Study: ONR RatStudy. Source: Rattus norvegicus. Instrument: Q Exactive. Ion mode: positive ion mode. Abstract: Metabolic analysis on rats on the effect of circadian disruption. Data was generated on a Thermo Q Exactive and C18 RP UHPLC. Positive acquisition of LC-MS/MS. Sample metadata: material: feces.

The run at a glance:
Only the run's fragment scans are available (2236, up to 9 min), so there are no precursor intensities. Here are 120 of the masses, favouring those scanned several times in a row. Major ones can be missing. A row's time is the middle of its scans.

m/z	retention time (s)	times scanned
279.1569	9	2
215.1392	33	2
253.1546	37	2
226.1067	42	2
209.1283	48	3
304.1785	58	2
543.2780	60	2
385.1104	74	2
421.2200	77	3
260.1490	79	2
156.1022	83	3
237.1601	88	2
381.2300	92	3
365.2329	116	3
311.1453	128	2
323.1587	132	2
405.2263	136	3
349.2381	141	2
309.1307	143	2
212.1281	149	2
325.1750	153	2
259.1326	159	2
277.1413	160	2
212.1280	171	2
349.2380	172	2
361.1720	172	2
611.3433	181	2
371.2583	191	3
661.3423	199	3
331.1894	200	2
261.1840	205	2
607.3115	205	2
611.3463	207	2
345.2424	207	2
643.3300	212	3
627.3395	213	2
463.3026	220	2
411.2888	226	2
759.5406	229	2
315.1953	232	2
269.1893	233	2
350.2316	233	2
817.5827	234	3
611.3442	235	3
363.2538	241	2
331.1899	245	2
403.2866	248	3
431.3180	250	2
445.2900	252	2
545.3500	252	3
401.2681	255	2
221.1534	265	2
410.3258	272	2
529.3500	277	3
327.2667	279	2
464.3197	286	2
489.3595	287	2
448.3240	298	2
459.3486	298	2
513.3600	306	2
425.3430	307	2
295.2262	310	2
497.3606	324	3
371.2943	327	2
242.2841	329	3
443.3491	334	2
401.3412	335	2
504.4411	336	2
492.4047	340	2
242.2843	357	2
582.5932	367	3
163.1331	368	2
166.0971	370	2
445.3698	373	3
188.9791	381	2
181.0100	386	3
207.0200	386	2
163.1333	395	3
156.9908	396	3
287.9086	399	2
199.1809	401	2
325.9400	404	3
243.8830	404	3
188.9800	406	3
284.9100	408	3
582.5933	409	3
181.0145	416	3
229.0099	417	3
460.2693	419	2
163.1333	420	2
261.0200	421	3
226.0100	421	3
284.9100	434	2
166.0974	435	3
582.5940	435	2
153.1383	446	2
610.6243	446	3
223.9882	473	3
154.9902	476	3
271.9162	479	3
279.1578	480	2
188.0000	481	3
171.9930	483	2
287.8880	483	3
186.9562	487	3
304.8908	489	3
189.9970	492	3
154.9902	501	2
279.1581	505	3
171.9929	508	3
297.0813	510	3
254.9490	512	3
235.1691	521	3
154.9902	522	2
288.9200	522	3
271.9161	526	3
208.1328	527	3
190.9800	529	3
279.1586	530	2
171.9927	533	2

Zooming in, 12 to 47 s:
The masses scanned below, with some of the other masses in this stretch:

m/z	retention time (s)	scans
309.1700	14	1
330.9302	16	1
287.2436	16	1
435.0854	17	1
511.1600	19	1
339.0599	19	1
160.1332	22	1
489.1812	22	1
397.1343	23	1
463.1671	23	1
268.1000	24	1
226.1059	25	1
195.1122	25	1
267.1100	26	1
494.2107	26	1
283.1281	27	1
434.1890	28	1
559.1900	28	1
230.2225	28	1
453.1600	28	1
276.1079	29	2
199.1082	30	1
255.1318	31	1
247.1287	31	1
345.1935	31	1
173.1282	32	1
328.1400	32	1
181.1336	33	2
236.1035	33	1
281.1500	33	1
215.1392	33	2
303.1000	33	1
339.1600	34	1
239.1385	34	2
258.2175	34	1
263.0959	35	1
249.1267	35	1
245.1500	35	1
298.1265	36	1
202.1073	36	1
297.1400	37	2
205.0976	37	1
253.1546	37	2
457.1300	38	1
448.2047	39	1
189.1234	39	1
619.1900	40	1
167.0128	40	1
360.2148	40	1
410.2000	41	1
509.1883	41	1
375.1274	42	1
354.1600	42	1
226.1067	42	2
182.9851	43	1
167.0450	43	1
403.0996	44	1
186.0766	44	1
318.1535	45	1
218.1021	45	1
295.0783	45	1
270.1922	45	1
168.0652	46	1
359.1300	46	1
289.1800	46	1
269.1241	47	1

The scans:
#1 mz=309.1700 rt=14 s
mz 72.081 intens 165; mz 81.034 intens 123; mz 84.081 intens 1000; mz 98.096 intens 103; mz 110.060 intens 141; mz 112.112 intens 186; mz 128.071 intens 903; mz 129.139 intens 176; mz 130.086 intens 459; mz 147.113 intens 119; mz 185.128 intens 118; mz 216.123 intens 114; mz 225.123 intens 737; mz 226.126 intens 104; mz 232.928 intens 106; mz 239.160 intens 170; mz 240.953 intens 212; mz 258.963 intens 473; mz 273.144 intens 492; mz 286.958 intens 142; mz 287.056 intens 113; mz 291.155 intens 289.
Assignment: Small ions: 147.113 C6H15N2O2+, 129.139 C7H17N2+, 112.112 C7H14N+, 98.096 C6H12N+, 84.081 C5H10N+, 81.034 C5H5O+, 72.081 C4H10N+. Possible markers: 84.081 (lysine or pipecolate immonium). Formula: undetermined. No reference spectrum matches.

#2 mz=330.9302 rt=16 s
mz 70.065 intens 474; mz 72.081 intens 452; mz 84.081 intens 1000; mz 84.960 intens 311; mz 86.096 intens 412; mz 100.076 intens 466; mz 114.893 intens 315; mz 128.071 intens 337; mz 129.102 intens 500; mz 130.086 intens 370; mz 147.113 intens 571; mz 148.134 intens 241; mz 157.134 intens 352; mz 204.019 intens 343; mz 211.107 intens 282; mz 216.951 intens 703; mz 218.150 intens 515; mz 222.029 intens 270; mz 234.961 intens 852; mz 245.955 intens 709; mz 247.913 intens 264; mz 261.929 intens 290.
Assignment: Small ions: 130.086 C6H12NO2+, 128.071 C6H10NO2+, 86.096 C5H12N+, 84.081 C5H10N+, 72.081 C4H10N+, 70.065 C4H8N+. Possible markers: 86.096 (leucine or isoleucine immonium), 84.081 (lysine or pipecolate immonium), 70.065 (proline immonium). Formula: undetermined. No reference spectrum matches.

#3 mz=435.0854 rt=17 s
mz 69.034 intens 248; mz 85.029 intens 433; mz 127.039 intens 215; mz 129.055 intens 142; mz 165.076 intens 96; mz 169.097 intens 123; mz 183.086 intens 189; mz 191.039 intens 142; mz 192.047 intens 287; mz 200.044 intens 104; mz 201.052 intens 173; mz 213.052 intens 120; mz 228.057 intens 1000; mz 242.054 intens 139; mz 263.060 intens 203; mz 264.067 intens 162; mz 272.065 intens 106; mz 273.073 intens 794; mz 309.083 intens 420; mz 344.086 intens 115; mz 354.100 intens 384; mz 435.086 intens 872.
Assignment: Small ions: 85.029 C4H5O2+, 69.034 C4H5O+. Formula: undetermined. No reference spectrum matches.

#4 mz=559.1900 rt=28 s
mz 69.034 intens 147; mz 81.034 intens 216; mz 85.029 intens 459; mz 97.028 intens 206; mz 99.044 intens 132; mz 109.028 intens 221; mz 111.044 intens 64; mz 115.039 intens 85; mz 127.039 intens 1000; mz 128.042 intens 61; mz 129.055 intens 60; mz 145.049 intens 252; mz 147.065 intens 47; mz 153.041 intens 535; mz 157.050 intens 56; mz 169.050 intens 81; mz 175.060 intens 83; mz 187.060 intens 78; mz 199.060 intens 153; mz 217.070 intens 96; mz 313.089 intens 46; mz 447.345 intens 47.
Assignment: Ion C21H35O17+, likely [M+H]+ of C21H34O17; structure open. (p = 0.74).
Peaks:
  69.034 C4H5O+
  81.034 C5H5O+
  85.029 C4H5O2+
  97.028 C5H5O2+
  99.044 C5H7O2+
  109.028 C6H5O2+
  111.044 C6H7O2+
  115.039 C5H7O3+
  127.039 C6H7O3+
  129.055 C6H9O3+
  145.049 C6H9O4+
  147.065 C6H11O4+
  157.050 C7H9O4+
  169.050 C8H9O4+
  175.060 C7H11O5+
  187.060 C8H11O5+
  199.060 C9H11O5+
  217.070 C9H13O6+

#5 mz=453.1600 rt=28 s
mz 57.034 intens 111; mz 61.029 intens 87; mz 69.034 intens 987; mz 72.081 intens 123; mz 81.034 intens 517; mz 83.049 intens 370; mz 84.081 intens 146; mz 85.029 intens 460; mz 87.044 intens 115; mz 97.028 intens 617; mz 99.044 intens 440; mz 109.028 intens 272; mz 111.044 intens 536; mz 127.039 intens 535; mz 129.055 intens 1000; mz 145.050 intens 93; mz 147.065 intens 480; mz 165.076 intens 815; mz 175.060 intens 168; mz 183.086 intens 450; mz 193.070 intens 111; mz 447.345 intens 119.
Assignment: Mass differences fit C12H20O10 to 129.055. Small ions: 87.044 C4H7O2+, 85.029 C4H5O2+, 84.081 C5H10N+, 81.034 C5H5O+, 72.081 C4H10N+, 69.034 C4H5O+, 61.029 C2H5O2+, 57.034 C3H5O+. Formula: undetermined. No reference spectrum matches.

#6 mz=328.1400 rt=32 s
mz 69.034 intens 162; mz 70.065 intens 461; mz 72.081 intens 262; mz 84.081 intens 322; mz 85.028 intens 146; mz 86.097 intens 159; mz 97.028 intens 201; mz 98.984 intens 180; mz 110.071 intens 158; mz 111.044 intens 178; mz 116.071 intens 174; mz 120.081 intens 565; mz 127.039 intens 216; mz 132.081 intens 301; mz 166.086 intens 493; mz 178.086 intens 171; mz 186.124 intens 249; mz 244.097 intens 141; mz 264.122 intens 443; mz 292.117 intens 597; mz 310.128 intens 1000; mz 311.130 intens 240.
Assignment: Ion C15H22NO7+, likely [M+H]+ of C15H21NO7; structure open. (p = 0.81).
Peaks:
  69.034 C4H5O+
  70.065 C4H8N+
  72.081 C4H10N+
  84.081 C5H10N+
  85.028 C4H5O2+
  86.097 C5H12N+
  97.028 C5H5O2+
  111.044 C6H7O2+
  116.071 C5H10NO2+
  120.081 C8H10N+
  127.039 C6H7O3+
  132.081 C9H10N+ (loss of C6H12O7)
  166.086 C9H12NO2+ (loss of C6H10O5)
  178.086 C10H12NO2+ (loss of C5H10O5)
  244.097 C14H14NO3+
  264.122 C14H18NO4+ (loss of CH2O2 + H2O)
  292.117 C15H18NO5+ (loss of 2 H2O)
  310.128 C15H20NO6+ (loss of H2O)

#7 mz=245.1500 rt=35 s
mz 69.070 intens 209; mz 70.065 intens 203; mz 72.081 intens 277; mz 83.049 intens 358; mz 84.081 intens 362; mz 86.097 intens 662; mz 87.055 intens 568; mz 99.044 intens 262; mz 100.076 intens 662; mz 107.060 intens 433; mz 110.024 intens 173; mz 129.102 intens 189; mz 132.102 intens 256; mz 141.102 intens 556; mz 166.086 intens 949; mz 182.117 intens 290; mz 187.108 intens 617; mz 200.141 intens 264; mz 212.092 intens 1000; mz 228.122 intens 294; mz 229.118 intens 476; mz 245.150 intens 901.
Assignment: Composition C11H21N2O4+; not identified further. (p = 0.99). Likely class: Carboxylic acids and derivatives.
Peaks:
  69.070 C5H9+ (loss of C6H12N2O4)
  70.065 C4H8N+ (loss of C7H13NO4)
  72.081 C4H10N+ (loss of C7H11NO4)
  83.049 C5H7O+ (loss of C6H14N2O3)
  84.081 C5H10N+ (loss of C6H11NO4)
  86.097 C5H12N+ (loss of C6H9NO4)
  87.055 C3H7N2O+ (loss of C8H14O3)
  99.044 C5H7O2+ (loss of C6H14N2O2)
  100.076 C5H10NO+ (loss of C6H11NO3)
  107.060 C6H7N2+
  110.024 C5H4NO2+
  129.102 C6H13N2O+ (loss of C5H8O3)
  132.102 C6H14NO2+ (loss of C5H7NO2)
  141.102 C7H13N2O+ (loss of C4H8O3)
  166.086 C9H12NO2+
  182.117 C10H16NO2+ (loss of CH5NO2)
  187.108 C8H15N2O3+ (loss of C3H6O)
  228.122 C11H18NO4+ (loss of NH3)
  229.118 C10H17N2O4+ (loss of CH4)
  245.150 C11H21N2O4+ (precursor)

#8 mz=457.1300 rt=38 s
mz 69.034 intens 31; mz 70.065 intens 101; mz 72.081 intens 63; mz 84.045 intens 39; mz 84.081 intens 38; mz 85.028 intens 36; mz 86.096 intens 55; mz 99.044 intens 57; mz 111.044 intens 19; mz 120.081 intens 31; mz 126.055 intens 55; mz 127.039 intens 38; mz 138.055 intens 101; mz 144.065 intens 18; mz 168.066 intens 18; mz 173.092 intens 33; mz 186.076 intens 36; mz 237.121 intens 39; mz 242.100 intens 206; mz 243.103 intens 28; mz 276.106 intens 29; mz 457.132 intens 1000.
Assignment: Small ions: 144.065 C6H10NO3+, 120.081 C8H10N+, 86.096 C5H12N+, 85.028 C4H5O2+, 84.081 C5H10N+, 84.045 C4H6NO+, 72.081 C4H10N+, 70.065 C4H8N+, 69.034 C4H5O+. Possible markers: 120.081 (phenylalanine immonium), 86.096 (leucine or isoleucine immonium), 84.081 (lysine or pipecolate immonium). Formula candidates: C15H25N2O14+, score 0.29. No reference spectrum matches.

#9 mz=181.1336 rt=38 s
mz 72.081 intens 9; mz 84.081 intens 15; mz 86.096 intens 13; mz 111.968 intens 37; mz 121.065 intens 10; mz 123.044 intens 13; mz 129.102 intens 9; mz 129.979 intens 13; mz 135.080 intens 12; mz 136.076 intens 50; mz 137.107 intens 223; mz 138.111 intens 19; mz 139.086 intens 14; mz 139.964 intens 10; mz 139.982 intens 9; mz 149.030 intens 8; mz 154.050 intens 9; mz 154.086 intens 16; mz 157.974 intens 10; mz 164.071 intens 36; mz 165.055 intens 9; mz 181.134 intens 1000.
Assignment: Ion formula probably C10H17N2O+. (p = 0.76).
Peaks:
  84.081 C5H10N+ (loss of C5H7NO)
  86.096 C5H12N+ (loss of C5H5NO)
  121.065 C8H9O+ (loss of C2H8N2)
  135.080 C9H11O+ (loss of CH6N2)
  136.076 C8H10NO+ (loss of C2H7N)
  137.107 C8H13N2+ (loss of C2H4O)
  139.086 C7H11N2O+ (loss of C3H6)
  181.134 C10H17N2O+ (precursor)

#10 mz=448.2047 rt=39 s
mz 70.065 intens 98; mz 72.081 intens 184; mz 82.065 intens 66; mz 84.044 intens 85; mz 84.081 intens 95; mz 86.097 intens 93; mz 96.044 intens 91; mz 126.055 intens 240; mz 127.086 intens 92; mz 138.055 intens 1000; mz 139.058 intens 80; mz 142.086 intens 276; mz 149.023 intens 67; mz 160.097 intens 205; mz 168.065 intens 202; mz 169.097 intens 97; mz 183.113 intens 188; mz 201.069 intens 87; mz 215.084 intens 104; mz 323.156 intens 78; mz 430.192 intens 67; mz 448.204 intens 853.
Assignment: Small ions: 160.097 C7H14NO3+, 86.097 C5H12N+, 84.081 C5H10N+, 84.044 C4H6NO+, 82.065 C5H8N+, 72.081 C4H10N+, 70.065 C4H8N+. Formula: undetermined. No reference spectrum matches.

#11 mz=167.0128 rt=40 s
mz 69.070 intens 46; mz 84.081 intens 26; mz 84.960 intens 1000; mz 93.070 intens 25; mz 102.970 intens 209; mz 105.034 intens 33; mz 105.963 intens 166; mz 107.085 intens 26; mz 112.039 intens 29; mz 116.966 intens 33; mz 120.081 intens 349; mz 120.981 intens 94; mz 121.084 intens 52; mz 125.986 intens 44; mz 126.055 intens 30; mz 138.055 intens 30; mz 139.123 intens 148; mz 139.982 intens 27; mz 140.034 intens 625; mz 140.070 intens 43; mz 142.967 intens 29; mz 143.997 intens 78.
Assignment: Likely calcium adduct ion: CaC5H7N2O2+. (p = 0.86)

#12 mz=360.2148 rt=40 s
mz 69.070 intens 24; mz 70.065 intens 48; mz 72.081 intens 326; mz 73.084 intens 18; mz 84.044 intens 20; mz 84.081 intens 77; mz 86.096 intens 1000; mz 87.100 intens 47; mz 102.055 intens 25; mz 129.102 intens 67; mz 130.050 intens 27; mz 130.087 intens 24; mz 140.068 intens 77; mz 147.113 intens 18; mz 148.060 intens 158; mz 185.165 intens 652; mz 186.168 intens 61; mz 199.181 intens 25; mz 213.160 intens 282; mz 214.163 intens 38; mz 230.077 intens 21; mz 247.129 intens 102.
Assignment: Tentatively Leu-Val-Glu, CC(C)CC(N)C(=O)NC(C(=O)NC(CCC(=O)O)C(=O)O)C(C)C or a related isomer (C16H29N3O6, [M+H]+). (p = 0.51). Likely class: Polypeptides.
Peaks:
  70.065 C4H8N+
  72.081 C4H10N+
  84.081 C5H10N+
  86.096 C5H12N+
  129.102 C6H13N2O+
  148.060 C5H10NO4+
  185.165 C10H21N2O+ (loss of C6H9NO5)
  213.160 C11H21N2O2+ (loss of C5H9NO4)
  247.129 C10H19N2O5+ (loss of C6H11NO)
Candidates for C16H29N3O6 [M+H]+, with the chance of each:
  Leu-Val-Glu, CC(C)CC(N)C(=O)NC(C(=O)NC(CCC(=O)O)C(=O)O)C(C)C 8%
  Val-Leu-Glu, CC(C)CC(NC(=O)C(N)C(C)C)C(=O)NC(CCC(=O)O)C(=O)O 6%
  not listed 86%

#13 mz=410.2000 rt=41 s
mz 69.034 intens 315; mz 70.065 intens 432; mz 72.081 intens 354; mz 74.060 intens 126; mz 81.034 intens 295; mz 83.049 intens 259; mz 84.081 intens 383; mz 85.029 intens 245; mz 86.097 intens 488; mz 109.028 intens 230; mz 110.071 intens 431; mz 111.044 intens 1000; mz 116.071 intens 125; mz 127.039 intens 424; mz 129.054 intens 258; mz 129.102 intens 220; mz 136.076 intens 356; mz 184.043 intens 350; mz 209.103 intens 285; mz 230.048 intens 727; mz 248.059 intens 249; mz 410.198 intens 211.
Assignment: Small ions: 136.076 C8H10NO+, 116.071 C5H10NO2+, 86.097 C5H12N+, 85.029 C4H5O2+, 84.081 C5H10N+, 81.034 C5H5O+, 74.060 C3H8NO+, 72.081 C4H10N+, 70.065 C4H8N+, 69.034 C4H5O+. Possible markers: 136.076 (tyrosine immonium), 86.097 (leucine or isoleucine immonium), 84.081 (lysine or pipecolate immonium). Formula: undetermined. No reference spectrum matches.

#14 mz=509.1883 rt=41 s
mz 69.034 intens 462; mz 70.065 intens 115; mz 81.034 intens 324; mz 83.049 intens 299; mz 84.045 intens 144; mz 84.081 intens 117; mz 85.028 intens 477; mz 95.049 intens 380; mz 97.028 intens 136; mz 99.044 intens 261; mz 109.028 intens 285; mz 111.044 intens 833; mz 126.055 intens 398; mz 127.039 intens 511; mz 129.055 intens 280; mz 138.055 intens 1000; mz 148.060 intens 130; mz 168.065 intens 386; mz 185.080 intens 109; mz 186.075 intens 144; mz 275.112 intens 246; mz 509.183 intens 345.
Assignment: Small ions: 85.028 C4H5O2+, 84.081 C5H10N+, 84.045 C4H6NO+, 70.065 C4H8N+, 69.034 C4H5O+. Formula: undetermined. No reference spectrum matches.

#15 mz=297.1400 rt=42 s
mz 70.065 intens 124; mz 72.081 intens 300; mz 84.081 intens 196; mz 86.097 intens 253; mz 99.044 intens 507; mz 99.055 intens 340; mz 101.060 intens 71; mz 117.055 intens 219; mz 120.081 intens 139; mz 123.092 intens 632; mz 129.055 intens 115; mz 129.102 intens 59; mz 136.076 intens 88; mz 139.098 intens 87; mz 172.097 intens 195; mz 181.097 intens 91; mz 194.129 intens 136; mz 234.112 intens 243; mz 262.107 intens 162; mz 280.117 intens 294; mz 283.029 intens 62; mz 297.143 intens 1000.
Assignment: Small ions: 136.076 C8H10NO+, 123.092 C7H11N2+, 120.081 C8H10N+, 117.055 C5H9O3+, 99.055 C4H7N2O+, 86.097 C5H12N+, 84.081 C5H10N+, 72.081 C4H10N+, 70.065 C4H8N+. Possible markers: 120.081 (phenylalanine immonium), 86.097 (leucine or isoleucine immonium), 84.081 (lysine or pipecolate immonium). Formula candidates: C12H22N2NaO5+, score 0.13. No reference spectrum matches.

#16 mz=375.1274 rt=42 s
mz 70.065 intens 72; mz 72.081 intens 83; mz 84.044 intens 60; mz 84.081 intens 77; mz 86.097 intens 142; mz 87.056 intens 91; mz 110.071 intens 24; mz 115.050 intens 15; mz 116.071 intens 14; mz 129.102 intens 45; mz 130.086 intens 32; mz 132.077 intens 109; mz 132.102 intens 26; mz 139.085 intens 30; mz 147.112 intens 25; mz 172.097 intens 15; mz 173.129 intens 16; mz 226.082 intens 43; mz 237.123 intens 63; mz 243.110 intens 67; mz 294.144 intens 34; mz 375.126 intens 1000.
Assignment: Small ions: 172.097 C8H14NO3+, 147.112 C6H15N2O2+, 116.071 C5H10NO2+, 115.050 C4H7N2O2+, 110.071 C5H8N3+, 87.056 C3H7N2O+, 86.097 C5H12N+, 84.081 C5H10N+, 84.044 C4H6NO+, 72.081 C4H10N+, 70.065 C4H8N+. Possible markers: 110.071 (histidine immonium), 86.097 (leucine or isoleucine immonium), 84.081 (lysine or pipecolate immonium). Formula: undetermined. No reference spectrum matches.

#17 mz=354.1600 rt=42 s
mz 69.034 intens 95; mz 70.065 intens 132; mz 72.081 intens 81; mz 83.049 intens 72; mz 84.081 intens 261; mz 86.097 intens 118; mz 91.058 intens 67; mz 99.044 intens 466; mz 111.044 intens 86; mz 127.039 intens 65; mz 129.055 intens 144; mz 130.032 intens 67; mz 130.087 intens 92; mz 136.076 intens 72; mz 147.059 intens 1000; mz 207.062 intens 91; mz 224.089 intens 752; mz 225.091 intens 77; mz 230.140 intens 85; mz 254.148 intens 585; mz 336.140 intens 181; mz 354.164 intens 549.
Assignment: Small ions: 130.087 C6H12NO2+, 86.097 C5H12N+, 84.081 C5H10N+, 83.049 C5H7O+, 72.081 C4H10N+, 70.065 C4H8N+, 69.034 C4H5O+. Possible markers: 84.081 (lysine or pipecolate immonium). Formula: undetermined. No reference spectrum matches.

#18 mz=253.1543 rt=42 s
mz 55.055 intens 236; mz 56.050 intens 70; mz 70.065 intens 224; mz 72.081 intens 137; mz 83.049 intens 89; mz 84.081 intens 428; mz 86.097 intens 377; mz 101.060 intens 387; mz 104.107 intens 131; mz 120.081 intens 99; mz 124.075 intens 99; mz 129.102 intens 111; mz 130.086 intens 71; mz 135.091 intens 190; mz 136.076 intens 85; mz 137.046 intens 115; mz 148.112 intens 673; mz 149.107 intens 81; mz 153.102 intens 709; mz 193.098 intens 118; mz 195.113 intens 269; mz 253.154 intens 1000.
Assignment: Ion C13H21N2O3+, likely [M+H]+ of C13H20N2O3; structure open. (p = 0.73).
Peaks:
  55.055 C4H7+ (loss of C9H14N2O3)
  56.050 C3H6N+ (loss of C10H15NO3)
  70.065 C4H8N+ (loss of C9H13NO3)
  72.081 C4H10N+ (loss of C9H11NO3)
  83.049 C5H7O+ (loss of C8H14N2O2)
  84.081 C5H10N+ (loss of C8H11NO3)
  86.097 C5H12N+ (loss of C8H9NO3)
  101.060 C5H9O2+ (loss of C8H12N2O)
  104.107 C5H14NO+ (loss of C8H7NO2)
  120.081 C8H10N+ (loss of C5H11NO3)
  124.075 C7H10NO+ (loss of C6H11NO2)
  129.102 C6H13N2O+ (loss of C7H8O2)
  130.086 C6H12NO2+ (loss of C7H9NO)
  135.091 C8H11N2+ (loss of C5H10O3)
  136.076 C8H10NO+ (loss of C5H11NO2)
  148.112 C10H14N+ (loss of C3H7NO3)
  149.107 C9H13N2+ (loss of C4H8O3)
  153.102 C8H13N2O+ (loss of C5H8O2)
  193.098 C10H13N2O2+ (loss of C3H8O)
  195.113 C10H15N2O2+ (loss of C3H6O)
  253.154 C13H21N2O3+ (precursor)

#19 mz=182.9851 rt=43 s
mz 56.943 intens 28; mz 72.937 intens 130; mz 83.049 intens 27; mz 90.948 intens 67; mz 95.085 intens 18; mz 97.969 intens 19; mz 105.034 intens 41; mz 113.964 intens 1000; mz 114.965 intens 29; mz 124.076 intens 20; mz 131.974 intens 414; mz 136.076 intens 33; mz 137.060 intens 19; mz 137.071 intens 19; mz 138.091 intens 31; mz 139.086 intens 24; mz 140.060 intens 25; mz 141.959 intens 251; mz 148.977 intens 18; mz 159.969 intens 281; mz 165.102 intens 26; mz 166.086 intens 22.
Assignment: Likely inorganic or metal-containing ion. (p = 0.80)

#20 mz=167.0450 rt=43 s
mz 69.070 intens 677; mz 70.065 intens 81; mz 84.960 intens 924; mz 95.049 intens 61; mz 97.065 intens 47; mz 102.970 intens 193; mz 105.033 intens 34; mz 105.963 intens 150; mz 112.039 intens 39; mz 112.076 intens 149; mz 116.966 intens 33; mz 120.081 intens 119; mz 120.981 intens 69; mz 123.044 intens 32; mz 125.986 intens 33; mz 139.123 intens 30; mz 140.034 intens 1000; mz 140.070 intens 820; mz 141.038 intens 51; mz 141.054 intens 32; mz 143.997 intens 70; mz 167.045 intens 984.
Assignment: Ion C7H7N2O3+, likely [M+H]+ of C7H6N2O3; structure open. Some main peaks are unassigned, so the spectrum may be mixed.

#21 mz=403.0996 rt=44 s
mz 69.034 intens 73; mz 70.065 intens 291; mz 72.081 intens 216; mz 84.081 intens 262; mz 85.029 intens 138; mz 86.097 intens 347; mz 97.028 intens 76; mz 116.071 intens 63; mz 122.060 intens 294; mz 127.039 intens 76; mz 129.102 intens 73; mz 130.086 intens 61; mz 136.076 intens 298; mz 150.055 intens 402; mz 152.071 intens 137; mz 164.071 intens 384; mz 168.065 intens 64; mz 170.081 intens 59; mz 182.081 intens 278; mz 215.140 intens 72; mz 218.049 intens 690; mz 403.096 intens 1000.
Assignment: Small ions: 116.071 C5H10NO2+, 86.097 C5H12N+, 85.029 C4H5O2+, 84.081 C5H10N+, 72.081 C4H10N+, 70.065 C4H8N+, 69.034 C4H5O+. Possible markers: 86.097 (leucine or isoleucine immonium), 84.081 (lysine or pipecolate immonium), 70.065 (proline immonium). Formula candidates: C15H19N2O11+, score 0.12. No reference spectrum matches.

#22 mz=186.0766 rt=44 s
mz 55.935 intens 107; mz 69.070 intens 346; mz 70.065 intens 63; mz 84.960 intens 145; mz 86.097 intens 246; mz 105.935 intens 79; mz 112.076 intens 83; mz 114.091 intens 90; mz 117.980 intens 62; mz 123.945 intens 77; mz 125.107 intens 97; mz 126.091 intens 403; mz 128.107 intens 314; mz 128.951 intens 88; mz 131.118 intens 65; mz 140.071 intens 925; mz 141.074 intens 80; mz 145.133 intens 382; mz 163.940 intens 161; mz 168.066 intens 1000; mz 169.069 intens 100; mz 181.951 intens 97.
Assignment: Ion C8H12NO4+, likely [M+H]+ of C8H11NO4; structure open. (p = 0.84).
Peaks:
  69.070 C5H9+ (loss of C3H3NO4)
  70.065 C4H8N+ (loss of C4H4O4)
  86.097 C5H12N+ (loss of C3O4)
  112.076 C6H10NO+ (loss of C2H2O3)
  114.091 C6H12NO+ (loss of C2O3)
  140.071 C7H10NO2+ (loss of CH2O2)
  168.066 C8H10NO3+ (loss of H2O)

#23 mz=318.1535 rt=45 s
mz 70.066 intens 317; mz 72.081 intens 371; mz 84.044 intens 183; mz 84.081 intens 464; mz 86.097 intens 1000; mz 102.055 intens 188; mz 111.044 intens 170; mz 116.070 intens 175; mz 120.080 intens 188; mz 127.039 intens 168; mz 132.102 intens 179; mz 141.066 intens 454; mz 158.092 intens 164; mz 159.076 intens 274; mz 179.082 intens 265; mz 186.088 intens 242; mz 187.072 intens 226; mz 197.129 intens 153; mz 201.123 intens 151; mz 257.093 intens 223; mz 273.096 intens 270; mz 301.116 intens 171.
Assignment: Ion formula probably C14H24NO7+. This ion alone may not settle the call. (p = 0.62).
Peaks:
  70.066 C4H8N+
  72.081 C4H10N+
  84.044 C4H6NO+
  84.081 C5H10N+
  86.097 C5H12N+
  102.055 C4H8NO2+
  111.044 C6H7O2+
  116.070 C5H10NO2+
  120.080 C8H10N+ (loss of C6H14O7)
  127.039 C6H7O3+ (loss of C8H17NO4)
  132.102 C6H14NO2+ (loss of C8H10O5)
  273.096 C12H17O7+ (loss of C2H7N)

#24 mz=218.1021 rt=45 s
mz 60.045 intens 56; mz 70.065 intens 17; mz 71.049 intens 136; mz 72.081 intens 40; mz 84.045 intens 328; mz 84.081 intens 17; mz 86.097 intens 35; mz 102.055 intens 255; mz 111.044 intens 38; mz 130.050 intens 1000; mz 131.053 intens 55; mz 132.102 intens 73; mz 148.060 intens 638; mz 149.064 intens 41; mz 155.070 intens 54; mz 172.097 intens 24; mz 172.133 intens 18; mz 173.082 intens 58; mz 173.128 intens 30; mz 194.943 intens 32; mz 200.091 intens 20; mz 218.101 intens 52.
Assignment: Ion C9H16NO5+, likely [M+H]+ of C9H15NO5; structure open. (p = 0.97). Likely class: Carboxylic acids and derivatives.
Peaks:
  60.045 C2H6NO+ (loss of C7H10O4)
  71.049 C4H7O+ (loss of C5H9NO4)
  72.081 C4H10N+ (loss of C5H6O5)
  84.045 C4H6NO+ (loss of C5H10O4)
  102.055 C4H8NO2+ (loss of C5H8O3)
  130.050 C5H8NO3+ (loss of C4H8O2)
  132.102 C6H14NO2+ (loss of C3H2O3)
  148.060 C5H10NO4+ (loss of C4H6O)
  155.070 C8H11O3+ (loss of CH5NO2)
  173.082 C8H13O4+ (loss of CH3NO)
  218.101 C9H16NO5+ (precursor)
Candidates for C9H15NO5 [M+H]+, with the chance of each:
  2-(butanoylamino)pentanedioic acid, CCCC(=O)NC(CCC(=O)O)C(=O)O 43%
  not listed 57%

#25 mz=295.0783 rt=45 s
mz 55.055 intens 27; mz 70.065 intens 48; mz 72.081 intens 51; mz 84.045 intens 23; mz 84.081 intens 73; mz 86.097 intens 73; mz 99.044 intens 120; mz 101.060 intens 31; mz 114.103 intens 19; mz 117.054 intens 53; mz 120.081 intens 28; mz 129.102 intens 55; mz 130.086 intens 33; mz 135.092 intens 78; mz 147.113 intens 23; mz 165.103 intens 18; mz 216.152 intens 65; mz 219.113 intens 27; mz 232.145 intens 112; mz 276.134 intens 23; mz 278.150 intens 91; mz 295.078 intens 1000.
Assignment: Small ions: 147.113 C6H15N2O2+, 120.081 C8H10N+, 117.054 C5H9O3+, 86.097 C5H12N+, 84.081 C5H10N+, 84.045 C4H6NO+, 72.081 C4H10N+, 70.065 C4H8N+, 55.055 C4H7+. Possible markers: 120.081 (phenylalanine immonium), 86.097 (leucine or isoleucine immonium), 84.081 (lysine or pipecolate immonium). Formula: undetermined. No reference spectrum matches.

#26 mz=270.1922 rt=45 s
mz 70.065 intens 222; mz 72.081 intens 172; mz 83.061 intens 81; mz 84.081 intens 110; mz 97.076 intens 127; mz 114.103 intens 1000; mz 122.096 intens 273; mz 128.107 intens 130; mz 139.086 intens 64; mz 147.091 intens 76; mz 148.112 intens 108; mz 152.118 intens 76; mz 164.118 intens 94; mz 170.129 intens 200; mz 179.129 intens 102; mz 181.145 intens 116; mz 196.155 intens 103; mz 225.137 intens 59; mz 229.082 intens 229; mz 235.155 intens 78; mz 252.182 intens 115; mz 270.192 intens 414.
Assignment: Ion formula probably C12H24N5O2+. (p = 0.53).
Peaks:
  70.065 C4H8N+
  72.081 C4H10N+ (loss of C8H14N4O2)
  83.061 C4H7N2+ (loss of C8H17N3O2)
  84.081 C5H10N+ (loss of C7H14N4O2)
  97.076 C5H9N2+ (loss of C7H15N3O2)
  114.103 C5H12N3+ (loss of C7H12N2O2)
  122.096 C8H12N+ (loss of C4H12N4O2)
  128.107 C7H14NO+ (loss of C5H10N4O)
  139.086 C7H11N2O+ (loss of C5H13N3O)
  147.091 C9H11N2+
  148.112 C10H14N+ (loss of C2H10N4O2)
  152.118 C8H14N3+ (loss of C4H10N2O2)
  164.118 C9H14N3+ (loss of C3H10N2O2)
  170.129 C8H16N3O+ (loss of C4H8N2O)
  179.129 C9H15N4+ (loss of C3H9NO2)
  181.145 C9H17N4+ (loss of C3H7NO2)
  196.155 C9H18N5+ (loss of C3H6O2)
  235.155 C12H19N4O+ (loss of H2O + NH3)
  252.182 C12H22N5O+ (loss of H2O)
  270.192 C12H24N5O2+ (precursor)

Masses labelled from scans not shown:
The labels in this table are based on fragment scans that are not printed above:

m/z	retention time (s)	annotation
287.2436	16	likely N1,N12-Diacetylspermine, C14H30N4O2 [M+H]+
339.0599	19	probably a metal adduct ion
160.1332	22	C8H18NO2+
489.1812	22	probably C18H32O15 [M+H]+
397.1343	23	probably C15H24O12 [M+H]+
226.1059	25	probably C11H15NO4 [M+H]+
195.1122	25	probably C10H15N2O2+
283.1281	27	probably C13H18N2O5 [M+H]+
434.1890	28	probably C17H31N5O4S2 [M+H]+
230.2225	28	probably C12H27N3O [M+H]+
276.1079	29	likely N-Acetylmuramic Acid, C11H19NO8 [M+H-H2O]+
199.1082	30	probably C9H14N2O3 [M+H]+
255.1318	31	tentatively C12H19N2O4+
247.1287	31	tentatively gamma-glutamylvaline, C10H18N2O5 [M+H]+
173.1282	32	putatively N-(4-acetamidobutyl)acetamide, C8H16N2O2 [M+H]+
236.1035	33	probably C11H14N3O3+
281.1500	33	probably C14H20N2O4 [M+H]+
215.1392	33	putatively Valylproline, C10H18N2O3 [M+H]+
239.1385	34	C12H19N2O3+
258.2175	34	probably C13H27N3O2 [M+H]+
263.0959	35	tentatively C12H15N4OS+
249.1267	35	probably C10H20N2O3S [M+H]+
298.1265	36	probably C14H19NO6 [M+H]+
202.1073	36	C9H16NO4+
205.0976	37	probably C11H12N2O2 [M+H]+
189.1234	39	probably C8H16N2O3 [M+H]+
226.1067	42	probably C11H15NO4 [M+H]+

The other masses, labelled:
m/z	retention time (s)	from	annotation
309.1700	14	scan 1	unassigned
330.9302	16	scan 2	unassigned
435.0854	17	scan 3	unassigned
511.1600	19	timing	probably [M+Na]+ of the molecule that gives 489.1812 (C18H32O15)
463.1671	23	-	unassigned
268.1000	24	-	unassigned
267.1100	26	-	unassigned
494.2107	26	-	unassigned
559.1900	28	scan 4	probably C21H34O17 [M+H]+
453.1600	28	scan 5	unassigned
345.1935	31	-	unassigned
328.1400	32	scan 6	probably C15H21NO7 [M+H]+
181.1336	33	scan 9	tentatively C10H17N2O+
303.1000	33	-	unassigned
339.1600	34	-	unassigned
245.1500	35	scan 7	C11H21N2O4+
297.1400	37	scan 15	unassigned
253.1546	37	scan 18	probably C13H20N2O3 [M+H]+
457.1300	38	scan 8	unassigned
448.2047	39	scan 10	unassigned
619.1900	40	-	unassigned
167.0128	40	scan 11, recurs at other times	probably a calcium adduct ion (perhaps background, or a peak's tail)
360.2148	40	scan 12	tentatively Leu-Val-Glu or an isomer, C16H29N3O6 [M+H]+
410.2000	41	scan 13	unassigned
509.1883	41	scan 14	unassigned
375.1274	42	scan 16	unassigned
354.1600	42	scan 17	unassigned
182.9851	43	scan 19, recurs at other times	probably an inorganic or metal-containing ion (perhaps background, or a peak's tail)
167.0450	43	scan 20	probably C7H6N2O3 [M+H]+ (the spectrum may be mixed)
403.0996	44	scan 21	unassigned
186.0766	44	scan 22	probably C8H11NO4 [M+H]+
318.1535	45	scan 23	tentatively C14H24NO7+
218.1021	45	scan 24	probably C9H15NO5 [M+H]+
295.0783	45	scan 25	unassigned
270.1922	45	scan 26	tentatively C12H24N5O2+
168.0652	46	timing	probably [M+H-H2O]+ of the molecule that gives 186.0766 (C8H11NO4)
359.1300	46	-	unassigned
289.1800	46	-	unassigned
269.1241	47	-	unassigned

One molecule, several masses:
- At 22 s, 2 masses probably come from one molecule, C18H32O15: 489.1812 [M+H]+ and 511.1600 [M+Na]+.
- At 44 s, 2 masses probably come from one molecule, C8H11NO4: 186.0766 [M+H]+ and 168.0652 [M+H-H2O]+.